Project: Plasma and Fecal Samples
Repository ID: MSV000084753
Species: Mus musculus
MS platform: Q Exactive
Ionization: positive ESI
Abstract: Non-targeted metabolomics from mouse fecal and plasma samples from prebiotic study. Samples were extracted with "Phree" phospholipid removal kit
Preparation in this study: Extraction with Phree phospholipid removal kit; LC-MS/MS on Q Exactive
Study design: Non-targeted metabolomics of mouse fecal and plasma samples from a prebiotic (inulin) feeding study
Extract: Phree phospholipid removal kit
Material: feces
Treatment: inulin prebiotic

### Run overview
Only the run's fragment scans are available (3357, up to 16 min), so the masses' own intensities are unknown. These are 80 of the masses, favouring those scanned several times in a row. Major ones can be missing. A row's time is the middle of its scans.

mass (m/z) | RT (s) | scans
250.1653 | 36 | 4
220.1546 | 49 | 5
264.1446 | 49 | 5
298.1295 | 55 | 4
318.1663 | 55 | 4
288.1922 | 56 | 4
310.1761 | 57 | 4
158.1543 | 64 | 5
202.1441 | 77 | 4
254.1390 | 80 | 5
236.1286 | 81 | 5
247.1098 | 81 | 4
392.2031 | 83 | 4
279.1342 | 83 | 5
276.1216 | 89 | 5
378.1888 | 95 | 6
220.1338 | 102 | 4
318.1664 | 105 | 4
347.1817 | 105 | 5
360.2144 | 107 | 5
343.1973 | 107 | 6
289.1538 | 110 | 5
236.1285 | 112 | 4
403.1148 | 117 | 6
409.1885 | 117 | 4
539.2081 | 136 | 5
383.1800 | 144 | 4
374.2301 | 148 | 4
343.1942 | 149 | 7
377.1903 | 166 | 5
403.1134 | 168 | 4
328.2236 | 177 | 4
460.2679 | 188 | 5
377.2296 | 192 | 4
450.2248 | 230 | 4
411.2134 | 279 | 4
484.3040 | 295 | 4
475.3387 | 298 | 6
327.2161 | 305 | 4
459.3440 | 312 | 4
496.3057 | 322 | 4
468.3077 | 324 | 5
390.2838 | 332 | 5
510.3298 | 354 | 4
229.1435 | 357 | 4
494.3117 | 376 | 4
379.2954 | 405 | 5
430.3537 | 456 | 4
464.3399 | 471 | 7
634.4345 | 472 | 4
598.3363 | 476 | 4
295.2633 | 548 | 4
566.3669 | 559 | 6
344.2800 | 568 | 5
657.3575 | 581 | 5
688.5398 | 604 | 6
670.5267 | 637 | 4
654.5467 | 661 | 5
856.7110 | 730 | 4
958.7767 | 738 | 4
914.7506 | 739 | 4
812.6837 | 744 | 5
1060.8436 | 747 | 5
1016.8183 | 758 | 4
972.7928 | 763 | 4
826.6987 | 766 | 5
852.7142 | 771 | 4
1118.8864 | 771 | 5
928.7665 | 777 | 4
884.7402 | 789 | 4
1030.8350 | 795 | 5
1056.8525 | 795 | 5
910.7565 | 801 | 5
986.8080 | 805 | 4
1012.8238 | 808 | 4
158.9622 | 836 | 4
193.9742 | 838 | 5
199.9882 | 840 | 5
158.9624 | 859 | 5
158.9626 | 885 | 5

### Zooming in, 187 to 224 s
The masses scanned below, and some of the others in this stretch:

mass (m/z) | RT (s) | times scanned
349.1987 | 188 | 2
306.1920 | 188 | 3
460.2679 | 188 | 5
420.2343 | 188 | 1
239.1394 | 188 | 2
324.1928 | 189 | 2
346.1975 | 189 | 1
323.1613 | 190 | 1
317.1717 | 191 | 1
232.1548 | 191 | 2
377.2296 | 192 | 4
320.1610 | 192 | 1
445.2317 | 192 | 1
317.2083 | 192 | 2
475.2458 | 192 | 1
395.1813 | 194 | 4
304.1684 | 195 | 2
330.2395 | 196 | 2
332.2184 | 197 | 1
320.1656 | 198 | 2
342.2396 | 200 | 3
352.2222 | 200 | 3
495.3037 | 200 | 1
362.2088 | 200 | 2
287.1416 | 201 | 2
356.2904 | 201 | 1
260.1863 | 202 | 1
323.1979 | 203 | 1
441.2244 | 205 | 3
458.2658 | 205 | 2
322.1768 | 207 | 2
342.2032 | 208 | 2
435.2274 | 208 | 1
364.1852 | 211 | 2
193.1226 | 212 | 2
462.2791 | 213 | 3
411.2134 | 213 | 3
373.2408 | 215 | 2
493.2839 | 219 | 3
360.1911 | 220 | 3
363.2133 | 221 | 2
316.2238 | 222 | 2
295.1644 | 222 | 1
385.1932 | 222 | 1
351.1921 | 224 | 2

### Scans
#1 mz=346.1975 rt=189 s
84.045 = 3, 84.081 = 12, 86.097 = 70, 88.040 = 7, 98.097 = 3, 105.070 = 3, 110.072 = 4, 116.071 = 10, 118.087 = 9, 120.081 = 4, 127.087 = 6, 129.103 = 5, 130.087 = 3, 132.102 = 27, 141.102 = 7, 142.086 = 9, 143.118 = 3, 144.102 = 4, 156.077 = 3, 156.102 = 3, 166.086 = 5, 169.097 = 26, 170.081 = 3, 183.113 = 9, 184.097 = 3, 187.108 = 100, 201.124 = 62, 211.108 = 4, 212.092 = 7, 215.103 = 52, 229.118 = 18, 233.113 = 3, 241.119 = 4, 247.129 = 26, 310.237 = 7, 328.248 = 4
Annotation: C15H28N3O6+; most likely C15H27N3O6 as [M+H]+. No structure assigned. Likely class: Polypeptides.
Possible structures for C15H27N3O6 [M+H]+ (probability):
  Val-Asp-Ile, CCC(C)C(NC(=O)C(CC(=O)O)NC(=O)C(N)C(C)C)C(=O)O (6%)
  Asp-Val-Ile, CCC(C)C(NC(=O)C(NC(=O)C(N)CC(=O)O)C(C)C)C(=O)O (4%)
  Leu-Asp-Val, CC(C)CC(N)C(=O)NC(CC(=O)O)C(=O)NC(C(=O)O)C(C)C (4%)
  Val-Asp-Leu, CC(C)CC(NC(=O)C(CC(=O)O)NC(=O)C(N)C(C)C)C(=O)O (3%)
  Asp-Val-Leu, CC(C)CC(NC(=O)C(NC(=O)C(N)CC(=O)O)C(C)C)C(=O)O (3%)
  other (80%)

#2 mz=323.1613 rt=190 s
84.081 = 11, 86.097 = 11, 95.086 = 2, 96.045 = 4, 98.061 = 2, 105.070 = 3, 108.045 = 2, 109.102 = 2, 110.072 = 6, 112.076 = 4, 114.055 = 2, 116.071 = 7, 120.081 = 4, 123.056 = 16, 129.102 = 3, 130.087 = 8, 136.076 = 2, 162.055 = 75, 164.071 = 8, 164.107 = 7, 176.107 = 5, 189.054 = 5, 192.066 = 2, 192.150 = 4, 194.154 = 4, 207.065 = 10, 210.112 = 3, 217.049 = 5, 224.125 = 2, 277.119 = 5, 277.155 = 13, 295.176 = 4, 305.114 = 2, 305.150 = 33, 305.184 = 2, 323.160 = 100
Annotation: Tentative composition C16H23N2O5+.

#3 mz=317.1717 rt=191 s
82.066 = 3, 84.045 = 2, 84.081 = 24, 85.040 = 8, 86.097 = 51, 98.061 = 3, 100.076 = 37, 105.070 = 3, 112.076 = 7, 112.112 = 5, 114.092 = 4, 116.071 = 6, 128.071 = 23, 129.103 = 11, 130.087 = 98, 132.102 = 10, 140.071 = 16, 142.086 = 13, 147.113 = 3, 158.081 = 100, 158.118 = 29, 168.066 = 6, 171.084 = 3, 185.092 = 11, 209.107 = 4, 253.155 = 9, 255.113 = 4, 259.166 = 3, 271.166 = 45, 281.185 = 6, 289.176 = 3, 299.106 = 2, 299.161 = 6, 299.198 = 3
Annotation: Tentative composition C14H25N2O6+. Likely class: Carboxylic acids and derivatives.

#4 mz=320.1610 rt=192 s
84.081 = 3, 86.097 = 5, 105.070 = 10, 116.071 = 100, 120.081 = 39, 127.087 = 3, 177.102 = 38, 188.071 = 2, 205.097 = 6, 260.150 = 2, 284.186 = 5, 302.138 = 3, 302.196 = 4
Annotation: C16H22N3O4+; most likely C16H21N3O4 as [M+H]+. No structure assigned.
Possible structures for C16H21N3O4 [M+H]+ (probability):
  Gly-Phe-Pro, NCC(=O)NC(Cc1ccccc1)C(=O)N1CCCC1C(=O)O (46%)
  Phe-Gly-Pro, NC(Cc1ccccc1)C(=O)NCC(=O)N1CCCC1C(=O)O (9%)
  other (45%)

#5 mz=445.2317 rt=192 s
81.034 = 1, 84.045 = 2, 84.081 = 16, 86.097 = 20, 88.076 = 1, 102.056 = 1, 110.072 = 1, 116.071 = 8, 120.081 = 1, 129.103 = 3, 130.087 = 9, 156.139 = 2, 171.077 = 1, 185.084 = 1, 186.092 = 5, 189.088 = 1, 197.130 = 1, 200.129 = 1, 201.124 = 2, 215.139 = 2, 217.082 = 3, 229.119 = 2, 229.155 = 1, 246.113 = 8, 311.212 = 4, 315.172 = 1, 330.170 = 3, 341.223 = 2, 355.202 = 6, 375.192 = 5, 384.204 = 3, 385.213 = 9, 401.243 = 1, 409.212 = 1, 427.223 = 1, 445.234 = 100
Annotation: Mass differences fit C2H4O2 to 385.213. By mass alone: 130.087 C6H12NO2+, 129.103 C6H13N2O+, 116.071 C5H10NO2+, 86.097 C5H12N+, 84.081 C5H10N+. Often a marker: 86.097 (leucine or isoleucine immonium), 84.081 (lysine or pipecolate immonium); isomers are possible. Candidate ion formulas, none certain: C24H33N2O6+ 0.22.

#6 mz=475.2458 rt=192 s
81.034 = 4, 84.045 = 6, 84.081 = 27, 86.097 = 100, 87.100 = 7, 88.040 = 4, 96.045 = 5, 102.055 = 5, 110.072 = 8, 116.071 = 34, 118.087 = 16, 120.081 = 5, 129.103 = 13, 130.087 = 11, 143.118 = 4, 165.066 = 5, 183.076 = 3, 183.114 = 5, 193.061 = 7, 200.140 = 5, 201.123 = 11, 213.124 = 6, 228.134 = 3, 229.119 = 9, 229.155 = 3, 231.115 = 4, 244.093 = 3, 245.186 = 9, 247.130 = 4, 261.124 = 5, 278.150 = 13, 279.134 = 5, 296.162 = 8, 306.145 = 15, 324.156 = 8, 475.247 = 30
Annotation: By mass alone: 129.103 C6H13N2O+, 118.087 C5H12NO2+, 116.071 C5H10NO2+, 86.097 C5H12N+, 84.081 C5H10N+. Often a marker: 86.097 (leucine or isoleucine immonium), 84.081 (lysine or pipecolate immonium); isomers are possible.

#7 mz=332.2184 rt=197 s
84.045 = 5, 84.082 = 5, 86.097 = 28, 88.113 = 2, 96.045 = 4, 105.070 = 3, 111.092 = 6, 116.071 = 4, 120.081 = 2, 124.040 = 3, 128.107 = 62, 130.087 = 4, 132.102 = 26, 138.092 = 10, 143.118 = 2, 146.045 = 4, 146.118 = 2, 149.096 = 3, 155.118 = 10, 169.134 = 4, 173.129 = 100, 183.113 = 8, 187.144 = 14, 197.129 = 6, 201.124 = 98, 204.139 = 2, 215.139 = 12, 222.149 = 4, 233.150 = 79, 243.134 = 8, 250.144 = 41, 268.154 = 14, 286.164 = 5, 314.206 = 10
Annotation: C15H30N3O5+; most likely C15H29N3O5 as [M+H]+. No structure assigned.

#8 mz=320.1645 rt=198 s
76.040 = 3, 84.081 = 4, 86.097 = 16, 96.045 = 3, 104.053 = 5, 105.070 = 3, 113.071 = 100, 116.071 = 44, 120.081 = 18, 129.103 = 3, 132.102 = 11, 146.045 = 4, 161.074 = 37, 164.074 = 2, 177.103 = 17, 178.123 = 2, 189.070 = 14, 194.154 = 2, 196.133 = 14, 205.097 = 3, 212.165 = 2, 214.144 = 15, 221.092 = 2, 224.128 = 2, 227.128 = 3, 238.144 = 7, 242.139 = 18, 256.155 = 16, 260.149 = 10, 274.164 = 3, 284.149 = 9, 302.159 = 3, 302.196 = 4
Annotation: C13H26N3O4S+; most likely C13H25N3O4S as [M+H]+. No structure assigned.
Possible structures for C13H25N3O4S [M+H]+ (probability):
  Gly-Met-Leu, CSCCC(NC(=O)CN)C(=O)NC(CC(C)C)C(=O)O (8%)
  Gly-Met-Ile, CCC(C)C(NC(=O)C(CCSC)NC(=O)CN)C(=O)O (5%)
  other (87%)

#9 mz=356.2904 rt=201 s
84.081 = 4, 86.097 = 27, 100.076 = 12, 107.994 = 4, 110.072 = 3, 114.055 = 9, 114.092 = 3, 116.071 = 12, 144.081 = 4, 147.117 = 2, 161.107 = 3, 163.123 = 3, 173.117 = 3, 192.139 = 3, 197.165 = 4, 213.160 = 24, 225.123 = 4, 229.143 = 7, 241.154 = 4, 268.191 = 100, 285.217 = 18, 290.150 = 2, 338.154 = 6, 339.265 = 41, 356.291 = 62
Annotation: Tentative composition C19H38N3O3+.

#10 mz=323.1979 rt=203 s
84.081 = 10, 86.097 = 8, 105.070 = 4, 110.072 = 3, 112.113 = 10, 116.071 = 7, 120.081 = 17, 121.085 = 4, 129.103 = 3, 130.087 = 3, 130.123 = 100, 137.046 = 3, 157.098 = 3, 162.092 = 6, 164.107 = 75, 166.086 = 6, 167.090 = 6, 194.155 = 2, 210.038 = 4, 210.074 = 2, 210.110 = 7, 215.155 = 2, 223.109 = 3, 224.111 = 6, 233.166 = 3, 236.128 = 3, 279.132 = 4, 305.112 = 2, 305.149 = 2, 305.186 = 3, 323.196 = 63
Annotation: Tentative composition C17H27N2O4+.

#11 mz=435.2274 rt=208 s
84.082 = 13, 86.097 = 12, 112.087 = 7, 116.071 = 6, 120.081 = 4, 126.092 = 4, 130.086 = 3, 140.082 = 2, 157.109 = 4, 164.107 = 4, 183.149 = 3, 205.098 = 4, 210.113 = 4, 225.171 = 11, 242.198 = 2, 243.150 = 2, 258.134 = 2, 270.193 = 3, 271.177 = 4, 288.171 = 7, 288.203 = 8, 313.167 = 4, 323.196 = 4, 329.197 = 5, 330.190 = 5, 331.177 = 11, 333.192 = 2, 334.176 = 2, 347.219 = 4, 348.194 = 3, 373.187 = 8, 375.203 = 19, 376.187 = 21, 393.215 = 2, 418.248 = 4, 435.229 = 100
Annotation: By mass alone: 157.109 C6H13N4O+, 120.081 C8H10N+, 116.071 C5H10NO2+, 86.097 C5H12N+, 84.082 C5H10N+. Often a marker: 120.081 (phenylalanine immonium), 86.097 (leucine or isoleucine immonium), 84.082 (lysine or pipecolate immonium); isomers are possible.

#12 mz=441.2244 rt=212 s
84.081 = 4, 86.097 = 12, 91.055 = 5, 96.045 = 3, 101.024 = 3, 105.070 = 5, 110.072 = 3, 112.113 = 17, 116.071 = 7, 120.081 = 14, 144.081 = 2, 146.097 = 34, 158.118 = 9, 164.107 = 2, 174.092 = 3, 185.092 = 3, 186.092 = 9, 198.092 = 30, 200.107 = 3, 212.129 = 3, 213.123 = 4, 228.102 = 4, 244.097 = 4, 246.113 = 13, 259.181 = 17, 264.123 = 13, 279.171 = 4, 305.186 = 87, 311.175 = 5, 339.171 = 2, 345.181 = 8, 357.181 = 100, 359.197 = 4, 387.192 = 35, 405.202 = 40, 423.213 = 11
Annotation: C21H33N2O8+; most likely C21H32N2O8 as [M+H]+. No structure assigned.

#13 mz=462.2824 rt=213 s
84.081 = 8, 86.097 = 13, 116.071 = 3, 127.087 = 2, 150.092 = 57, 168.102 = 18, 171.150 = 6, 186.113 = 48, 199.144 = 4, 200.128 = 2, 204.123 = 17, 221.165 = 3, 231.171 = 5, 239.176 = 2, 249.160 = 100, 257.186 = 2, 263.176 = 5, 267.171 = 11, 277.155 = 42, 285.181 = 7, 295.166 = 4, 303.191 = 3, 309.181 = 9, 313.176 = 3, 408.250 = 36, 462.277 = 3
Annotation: Mass differences fit 3 H2O to 408.250. By mass alone: 86.097 C5H12N+, 84.081 C5H10N+.

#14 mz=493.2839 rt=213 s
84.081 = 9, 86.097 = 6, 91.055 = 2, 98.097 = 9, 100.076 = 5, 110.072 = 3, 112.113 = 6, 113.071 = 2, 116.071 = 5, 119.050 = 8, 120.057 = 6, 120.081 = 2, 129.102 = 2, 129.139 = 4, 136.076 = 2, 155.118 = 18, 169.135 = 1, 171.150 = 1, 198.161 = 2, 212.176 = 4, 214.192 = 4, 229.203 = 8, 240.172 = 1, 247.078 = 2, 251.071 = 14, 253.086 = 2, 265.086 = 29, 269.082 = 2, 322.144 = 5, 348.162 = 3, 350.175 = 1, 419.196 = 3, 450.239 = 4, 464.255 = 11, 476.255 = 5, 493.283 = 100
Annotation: C28H37N4O4+; most likely C28H36N4O4 as [M+H]+. No structure assigned. A better scan would help confirm this.
Possible structures for C28H36N4O4 [M+H]+ (probability):
  O=C1C2c3cc(ccc3OC2c2ccc(O)cc2)C2CC(O)=NCCCN1CCCCNCCCN2 (28%)
  O=C1CC2NCCCNCCCCN(CCCN1)C(=O)C=Cc1ccc(O)c(c1)Oc1ccc2cc1 (10%)
  O=C1CC2NCCCNCCCCN(CCCN1)C(=O)C1c3c(cccc32)OC1c1ccc(O)cc1 (9%)
  O=C1CC2NCCCCNCCCN(CCCN1)C(=O)C1c3cc2ccc3OC1c1ccc(O)cc1 (5%)
  other (48%)

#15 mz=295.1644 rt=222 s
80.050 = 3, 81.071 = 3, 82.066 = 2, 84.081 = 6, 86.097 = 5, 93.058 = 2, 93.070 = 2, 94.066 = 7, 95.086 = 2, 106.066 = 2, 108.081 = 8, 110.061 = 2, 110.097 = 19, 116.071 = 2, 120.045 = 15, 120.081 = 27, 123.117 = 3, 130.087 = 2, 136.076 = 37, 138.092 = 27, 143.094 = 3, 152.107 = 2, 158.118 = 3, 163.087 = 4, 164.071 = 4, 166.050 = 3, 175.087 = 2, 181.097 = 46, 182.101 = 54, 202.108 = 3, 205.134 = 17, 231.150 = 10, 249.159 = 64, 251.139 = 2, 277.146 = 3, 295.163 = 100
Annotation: Mass differences fit CH2O2 to 249.159, CH2O2 + H2O to 231.150. By mass alone: 120.081 C8H10N+, 110.097 C7H12N+, 108.081 C7H10N+, 94.066 C6H8N+, 84.081 C5H10N+. Often a marker: 120.081 (phenylalanine immonium); isomers are possible.

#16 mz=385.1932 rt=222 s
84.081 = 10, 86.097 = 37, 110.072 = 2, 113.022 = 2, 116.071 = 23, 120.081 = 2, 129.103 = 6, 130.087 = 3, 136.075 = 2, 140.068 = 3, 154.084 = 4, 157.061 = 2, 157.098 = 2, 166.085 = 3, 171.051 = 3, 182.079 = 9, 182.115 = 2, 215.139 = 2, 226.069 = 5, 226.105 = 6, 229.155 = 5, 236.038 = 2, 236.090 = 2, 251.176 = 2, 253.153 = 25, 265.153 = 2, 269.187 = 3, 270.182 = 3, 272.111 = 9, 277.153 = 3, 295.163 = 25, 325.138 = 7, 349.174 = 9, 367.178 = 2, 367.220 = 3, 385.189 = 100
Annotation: Mass differences fit 2 H2O to 349.174, C5H8O4 to 253.153. By mass alone: 130.087 C6H12NO2+, 129.103 C6H13N2O+, 116.071 C5H10NO2+, 86.097 C5H12N+, 84.081 C5H10N+. Often a marker: 86.097 (leucine or isoleucine immonium), 84.081 (lysine or pipecolate immonium); isomers are possible.

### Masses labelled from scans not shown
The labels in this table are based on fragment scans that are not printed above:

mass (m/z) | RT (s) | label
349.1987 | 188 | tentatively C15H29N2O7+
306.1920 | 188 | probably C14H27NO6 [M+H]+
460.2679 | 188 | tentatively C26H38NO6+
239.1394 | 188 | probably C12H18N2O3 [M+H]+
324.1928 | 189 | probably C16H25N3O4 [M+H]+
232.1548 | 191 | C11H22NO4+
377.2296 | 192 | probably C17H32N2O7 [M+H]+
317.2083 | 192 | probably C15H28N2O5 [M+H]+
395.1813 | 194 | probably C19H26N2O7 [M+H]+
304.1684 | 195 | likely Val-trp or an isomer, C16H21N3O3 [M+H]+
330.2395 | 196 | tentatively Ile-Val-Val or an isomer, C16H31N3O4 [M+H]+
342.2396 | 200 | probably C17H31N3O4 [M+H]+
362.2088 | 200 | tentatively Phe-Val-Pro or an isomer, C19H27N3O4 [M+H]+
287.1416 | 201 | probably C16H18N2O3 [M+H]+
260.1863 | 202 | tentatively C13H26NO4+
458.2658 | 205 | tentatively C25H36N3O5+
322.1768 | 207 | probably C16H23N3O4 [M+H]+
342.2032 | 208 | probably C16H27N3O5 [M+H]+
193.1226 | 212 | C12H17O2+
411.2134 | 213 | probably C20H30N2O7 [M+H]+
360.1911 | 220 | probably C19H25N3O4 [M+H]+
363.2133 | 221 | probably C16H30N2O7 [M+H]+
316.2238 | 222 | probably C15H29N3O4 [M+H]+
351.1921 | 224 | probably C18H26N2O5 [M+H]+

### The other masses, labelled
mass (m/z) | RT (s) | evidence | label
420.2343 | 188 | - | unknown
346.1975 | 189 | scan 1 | probably C15H27N3O6 [M+H]+
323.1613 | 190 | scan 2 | tentatively C16H23N2O5+
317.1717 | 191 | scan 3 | tentatively C14H25N2O6+
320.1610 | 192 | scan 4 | probably C16H21N3O4 [M+H]+
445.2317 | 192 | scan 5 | unknown
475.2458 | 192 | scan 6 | unknown
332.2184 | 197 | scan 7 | probably C15H29N3O5 [M+H]+
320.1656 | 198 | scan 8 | probably C13H25N3O4S [M+H]+
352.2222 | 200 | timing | probably [M+Na]+ of the molecule that gives 330.2395 (tentatively Ile-Val-Val or an isomer)
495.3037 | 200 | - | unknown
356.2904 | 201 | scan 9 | tentatively C19H38N3O3+
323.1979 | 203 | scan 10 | tentatively C17H27N2O4+
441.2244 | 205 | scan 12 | probably C21H32N2O8 [M+H]+
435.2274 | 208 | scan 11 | unknown
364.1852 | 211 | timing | probably [M+Na]+ of the molecule that gives 342.2032 (C16H27N3O5)
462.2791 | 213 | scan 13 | unknown
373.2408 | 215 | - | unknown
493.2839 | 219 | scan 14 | probably C28H36N4O4 [M+H]+
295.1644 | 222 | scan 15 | unknown
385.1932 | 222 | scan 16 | unknown

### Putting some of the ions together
- At 196 s, 2 masses probably come from one molecule, tentatively Ile-Val-Val or an isomer (C16H31N3O4): 330.2395 [M+H]+ and 352.2222 [M+Na]+.
- At 208 s, 2 masses probably come from one molecule, C16H27N3O5: 342.2032 [M+H]+ and 364.1852 [M+Na]+.